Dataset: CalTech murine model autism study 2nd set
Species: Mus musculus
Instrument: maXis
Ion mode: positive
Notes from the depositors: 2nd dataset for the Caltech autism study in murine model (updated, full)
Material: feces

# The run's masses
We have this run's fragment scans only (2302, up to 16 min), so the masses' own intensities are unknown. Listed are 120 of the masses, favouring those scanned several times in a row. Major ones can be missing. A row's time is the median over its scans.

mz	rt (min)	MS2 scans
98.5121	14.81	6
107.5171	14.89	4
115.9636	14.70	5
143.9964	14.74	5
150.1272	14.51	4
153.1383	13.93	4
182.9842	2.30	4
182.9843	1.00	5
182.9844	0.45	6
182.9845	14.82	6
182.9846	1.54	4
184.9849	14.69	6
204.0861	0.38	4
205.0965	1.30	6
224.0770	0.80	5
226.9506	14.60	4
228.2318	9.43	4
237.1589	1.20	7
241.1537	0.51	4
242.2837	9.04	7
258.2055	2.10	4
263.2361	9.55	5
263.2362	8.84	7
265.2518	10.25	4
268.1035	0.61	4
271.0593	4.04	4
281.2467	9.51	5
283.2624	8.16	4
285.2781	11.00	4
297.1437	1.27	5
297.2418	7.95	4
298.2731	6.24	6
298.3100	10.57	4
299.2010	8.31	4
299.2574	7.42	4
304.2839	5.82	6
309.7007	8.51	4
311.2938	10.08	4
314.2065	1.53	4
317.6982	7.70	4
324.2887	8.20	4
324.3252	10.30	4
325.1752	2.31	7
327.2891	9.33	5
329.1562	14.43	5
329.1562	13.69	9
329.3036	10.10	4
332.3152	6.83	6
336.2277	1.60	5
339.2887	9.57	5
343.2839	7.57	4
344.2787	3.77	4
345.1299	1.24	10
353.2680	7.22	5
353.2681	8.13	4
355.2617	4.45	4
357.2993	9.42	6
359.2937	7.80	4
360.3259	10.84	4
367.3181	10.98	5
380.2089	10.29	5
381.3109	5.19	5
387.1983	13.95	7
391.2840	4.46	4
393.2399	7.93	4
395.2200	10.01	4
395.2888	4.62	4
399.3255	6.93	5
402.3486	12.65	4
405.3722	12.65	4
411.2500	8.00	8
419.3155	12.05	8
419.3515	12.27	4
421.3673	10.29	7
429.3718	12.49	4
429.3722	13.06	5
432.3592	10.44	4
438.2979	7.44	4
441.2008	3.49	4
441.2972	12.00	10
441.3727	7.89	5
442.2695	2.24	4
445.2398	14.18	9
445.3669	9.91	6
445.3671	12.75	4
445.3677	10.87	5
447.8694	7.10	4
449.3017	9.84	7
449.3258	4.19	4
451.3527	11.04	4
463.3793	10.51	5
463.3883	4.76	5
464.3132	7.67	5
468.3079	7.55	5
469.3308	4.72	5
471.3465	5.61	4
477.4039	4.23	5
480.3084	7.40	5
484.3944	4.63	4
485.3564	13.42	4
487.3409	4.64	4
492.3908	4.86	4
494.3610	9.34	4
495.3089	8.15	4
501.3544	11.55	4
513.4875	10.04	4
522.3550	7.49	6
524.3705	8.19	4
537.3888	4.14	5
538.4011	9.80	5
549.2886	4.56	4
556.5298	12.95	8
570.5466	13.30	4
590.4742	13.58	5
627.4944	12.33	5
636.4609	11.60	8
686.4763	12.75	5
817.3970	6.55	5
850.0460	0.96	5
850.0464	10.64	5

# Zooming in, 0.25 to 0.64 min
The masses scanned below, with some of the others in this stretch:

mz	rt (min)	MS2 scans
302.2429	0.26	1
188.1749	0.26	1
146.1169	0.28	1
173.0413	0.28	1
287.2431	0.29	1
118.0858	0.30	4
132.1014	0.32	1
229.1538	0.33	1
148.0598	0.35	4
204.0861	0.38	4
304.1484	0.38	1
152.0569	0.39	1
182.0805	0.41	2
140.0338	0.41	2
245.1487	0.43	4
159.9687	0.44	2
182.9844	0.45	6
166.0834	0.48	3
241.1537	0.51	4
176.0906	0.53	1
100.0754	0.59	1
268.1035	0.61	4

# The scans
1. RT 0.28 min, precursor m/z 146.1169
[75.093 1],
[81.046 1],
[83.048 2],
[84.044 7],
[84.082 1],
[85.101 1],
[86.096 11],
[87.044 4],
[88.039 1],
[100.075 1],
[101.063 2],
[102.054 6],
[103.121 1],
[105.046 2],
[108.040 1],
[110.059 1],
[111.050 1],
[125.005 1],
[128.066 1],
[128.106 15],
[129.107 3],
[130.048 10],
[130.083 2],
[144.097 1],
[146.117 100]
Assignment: The ion is C7H16NO2+.
Peak formulas, by exact mass: 146.117: C7H16NO2+ precursor; 128.106: C7H14NO+; 102.054: C4H8NO2+; 100.075: C5H10NO+; 88.039: C3H6NO2+; 87.044: C4H7O2+; 86.096: C5H12N+; 85.101: C6H13+; 84.044: C4H6NO+; 83.048: C5H7O+

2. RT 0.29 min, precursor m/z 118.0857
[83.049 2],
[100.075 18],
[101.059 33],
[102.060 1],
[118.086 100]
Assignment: Ion formula probably C5H12NO2+. This scan alone may not settle the call.
Peak formulas, by exact mass: 118.086: C5H12NO2+ precursor; 101.059: C5H9O2+; 100.075: C5H10NO+; 83.049: C5H7O+

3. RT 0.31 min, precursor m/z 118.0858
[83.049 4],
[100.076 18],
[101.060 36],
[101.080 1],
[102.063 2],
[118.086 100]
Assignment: Ion formula probably C5H12NO2+. This scan alone may not settle the call.
Peak formulas, by exact mass: 118.086: C5H12NO2+ precursor; 101.060: C5H9O2+; 100.076: C5H10NO+; 83.049: C5H7O+

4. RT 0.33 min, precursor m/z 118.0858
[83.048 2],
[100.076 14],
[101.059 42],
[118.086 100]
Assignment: Ion formula probably C5H12NO2+. This scan alone may not settle the call.
Peak formulas, by exact mass: 118.086: C5H12NO2+ precursor; 101.059: C5H9O2+; 100.076: C5H10NO+; 83.048: C5H7O+

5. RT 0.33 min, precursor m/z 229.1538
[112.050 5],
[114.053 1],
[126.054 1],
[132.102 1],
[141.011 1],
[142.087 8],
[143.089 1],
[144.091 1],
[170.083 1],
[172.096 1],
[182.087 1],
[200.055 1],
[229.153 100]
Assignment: The ion is C11H21N2O3+.
Peak formulas, by exact mass: 229.153: C11H21N2O3+ precursor; 172.096: C8H14NO3+; 142.087: C7H12NO2+; 132.102: C6H14NO2+; 126.054: C6H8NO2+

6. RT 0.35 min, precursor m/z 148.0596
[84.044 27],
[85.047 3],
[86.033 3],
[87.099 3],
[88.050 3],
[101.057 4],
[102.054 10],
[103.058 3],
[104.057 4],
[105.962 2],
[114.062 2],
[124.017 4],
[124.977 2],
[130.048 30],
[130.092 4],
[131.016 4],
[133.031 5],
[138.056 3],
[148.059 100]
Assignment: Likely glutamic acid, NC(CCC(=O)O)C(=O)O (C5H9NO4, [M+H]+).

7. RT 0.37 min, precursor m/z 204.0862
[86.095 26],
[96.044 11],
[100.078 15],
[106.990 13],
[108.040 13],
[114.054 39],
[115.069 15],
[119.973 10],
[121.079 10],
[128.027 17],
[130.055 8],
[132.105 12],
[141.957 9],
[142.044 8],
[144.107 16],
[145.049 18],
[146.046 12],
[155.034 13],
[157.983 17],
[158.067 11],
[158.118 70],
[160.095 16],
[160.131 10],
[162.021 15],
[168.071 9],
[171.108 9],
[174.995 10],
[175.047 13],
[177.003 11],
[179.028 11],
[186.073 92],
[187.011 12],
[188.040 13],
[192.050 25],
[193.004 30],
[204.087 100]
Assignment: The ion is C8H14NO5+. This scan alone may not settle the call.

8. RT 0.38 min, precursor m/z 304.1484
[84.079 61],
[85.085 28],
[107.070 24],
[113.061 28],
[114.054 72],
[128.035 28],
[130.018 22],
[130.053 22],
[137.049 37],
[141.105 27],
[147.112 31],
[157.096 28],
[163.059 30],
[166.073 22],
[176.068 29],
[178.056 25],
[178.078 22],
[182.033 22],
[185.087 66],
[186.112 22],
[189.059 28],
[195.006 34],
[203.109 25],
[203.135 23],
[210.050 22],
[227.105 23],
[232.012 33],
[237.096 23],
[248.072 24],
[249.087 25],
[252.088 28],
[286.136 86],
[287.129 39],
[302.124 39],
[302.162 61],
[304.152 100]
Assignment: Precursor loses H2O to 286.136. By mass alone: 114.054 C5H8NO2+, 107.070 C4H11O3+, 84.079 C5H10N+. Possible markers: 84.079 (lysine or pipecolate immonium). Formula: undetermined. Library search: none.

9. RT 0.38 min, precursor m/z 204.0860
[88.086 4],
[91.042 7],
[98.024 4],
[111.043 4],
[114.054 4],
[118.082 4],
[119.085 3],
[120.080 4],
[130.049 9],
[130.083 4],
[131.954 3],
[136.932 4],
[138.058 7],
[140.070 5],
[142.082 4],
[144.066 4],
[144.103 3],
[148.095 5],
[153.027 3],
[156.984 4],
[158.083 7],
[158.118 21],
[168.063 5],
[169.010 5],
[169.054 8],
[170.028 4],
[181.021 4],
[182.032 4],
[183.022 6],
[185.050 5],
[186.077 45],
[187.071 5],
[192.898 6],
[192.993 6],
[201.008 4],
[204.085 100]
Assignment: The ion is C8H14NO5+. This scan alone may not settle the call.

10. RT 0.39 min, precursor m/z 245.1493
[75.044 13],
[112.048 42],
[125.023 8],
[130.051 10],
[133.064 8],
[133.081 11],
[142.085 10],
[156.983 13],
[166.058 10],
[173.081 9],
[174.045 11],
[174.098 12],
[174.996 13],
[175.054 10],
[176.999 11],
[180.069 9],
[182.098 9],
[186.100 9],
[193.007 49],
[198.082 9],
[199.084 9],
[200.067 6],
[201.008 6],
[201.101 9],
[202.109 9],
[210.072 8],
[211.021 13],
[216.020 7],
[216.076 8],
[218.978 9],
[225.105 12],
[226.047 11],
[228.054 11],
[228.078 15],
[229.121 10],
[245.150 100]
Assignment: By mass alone: 75.044 C3H7O2+. Formula: undetermined. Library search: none.

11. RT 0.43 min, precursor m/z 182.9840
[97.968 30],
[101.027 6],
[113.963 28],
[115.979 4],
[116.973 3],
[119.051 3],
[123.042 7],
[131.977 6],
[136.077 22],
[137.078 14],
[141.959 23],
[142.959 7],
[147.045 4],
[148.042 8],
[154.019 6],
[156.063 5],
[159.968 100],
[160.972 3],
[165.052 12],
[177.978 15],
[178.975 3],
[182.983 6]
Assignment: Likely inorganic or metal-containing ion.

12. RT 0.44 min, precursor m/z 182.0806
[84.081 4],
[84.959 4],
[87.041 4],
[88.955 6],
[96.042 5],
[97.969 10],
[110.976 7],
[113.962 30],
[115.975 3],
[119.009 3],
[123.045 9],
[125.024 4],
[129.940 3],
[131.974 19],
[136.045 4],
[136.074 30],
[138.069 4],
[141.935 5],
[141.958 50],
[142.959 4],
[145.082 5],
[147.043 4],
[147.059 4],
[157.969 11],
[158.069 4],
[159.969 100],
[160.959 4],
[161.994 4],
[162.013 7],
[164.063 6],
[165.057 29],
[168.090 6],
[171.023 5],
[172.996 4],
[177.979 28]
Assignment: Ion formula probably C9H12NO3+. This scan alone may not settle the call. Much of the strong signal is not assigned to this ion.

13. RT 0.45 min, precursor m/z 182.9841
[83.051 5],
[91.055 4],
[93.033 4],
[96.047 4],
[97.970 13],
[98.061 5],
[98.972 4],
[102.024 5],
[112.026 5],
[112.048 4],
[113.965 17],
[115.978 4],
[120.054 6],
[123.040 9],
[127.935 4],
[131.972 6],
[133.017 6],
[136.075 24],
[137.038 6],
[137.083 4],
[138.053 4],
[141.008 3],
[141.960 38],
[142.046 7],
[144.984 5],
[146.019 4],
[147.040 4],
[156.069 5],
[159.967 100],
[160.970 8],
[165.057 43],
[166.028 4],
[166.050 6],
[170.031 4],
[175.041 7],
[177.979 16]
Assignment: Likely inorganic or metal-containing ion.

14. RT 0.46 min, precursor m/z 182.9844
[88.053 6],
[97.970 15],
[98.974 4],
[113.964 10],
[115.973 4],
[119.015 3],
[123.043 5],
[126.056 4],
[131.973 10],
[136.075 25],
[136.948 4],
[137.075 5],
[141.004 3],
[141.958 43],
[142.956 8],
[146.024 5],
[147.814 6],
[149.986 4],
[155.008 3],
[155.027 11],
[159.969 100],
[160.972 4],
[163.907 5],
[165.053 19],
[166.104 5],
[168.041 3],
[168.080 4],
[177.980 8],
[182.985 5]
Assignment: Likely inorganic or metal-containing ion.

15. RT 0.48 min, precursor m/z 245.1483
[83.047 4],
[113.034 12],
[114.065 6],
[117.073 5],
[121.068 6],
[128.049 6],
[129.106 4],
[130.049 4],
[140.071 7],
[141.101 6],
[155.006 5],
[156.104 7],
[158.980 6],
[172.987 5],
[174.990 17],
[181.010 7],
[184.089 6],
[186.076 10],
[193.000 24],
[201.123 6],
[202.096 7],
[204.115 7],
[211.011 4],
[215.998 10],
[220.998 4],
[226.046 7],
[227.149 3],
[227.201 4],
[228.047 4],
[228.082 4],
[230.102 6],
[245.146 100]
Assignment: By mass alone: 140.071 C7H10NO2+, 130.049 C5H8NO3+. Formula: undetermined. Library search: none.

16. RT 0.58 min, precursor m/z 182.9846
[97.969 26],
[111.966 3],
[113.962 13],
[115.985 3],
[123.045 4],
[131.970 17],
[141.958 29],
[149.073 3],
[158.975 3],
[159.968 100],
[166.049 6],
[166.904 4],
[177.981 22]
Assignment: Likely inorganic or metal-containing ion.

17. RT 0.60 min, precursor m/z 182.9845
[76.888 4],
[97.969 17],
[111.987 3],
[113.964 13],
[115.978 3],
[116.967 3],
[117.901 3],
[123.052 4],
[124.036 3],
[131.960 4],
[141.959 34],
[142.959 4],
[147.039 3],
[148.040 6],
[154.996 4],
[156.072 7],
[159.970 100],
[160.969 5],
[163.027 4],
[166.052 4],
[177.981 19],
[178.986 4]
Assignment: Likely inorganic or metal-containing ion.

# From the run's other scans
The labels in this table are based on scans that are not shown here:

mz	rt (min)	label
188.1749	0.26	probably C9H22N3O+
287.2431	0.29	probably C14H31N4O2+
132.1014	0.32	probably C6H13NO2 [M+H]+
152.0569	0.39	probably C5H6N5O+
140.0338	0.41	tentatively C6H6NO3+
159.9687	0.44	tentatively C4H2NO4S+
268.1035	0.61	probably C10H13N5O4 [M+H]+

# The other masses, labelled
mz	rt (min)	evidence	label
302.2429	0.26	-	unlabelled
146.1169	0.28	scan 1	C7H16NO2+
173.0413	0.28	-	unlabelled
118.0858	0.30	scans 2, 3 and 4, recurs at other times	tentatively C5H12NO2+ (perhaps background, or a peak's tail)
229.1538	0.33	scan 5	C11H21N2O3+
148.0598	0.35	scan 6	likely glutamic acid, C5H9NO4 [M+H]+
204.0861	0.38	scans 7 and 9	probably C8H14NO5+
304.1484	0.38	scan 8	unlabelled
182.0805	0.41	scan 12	tentatively C9H12NO3+ (the spectrum may be mixed)
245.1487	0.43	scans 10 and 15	unlabelled
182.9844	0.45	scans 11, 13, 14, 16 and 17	probably an inorganic or metal-containing ion
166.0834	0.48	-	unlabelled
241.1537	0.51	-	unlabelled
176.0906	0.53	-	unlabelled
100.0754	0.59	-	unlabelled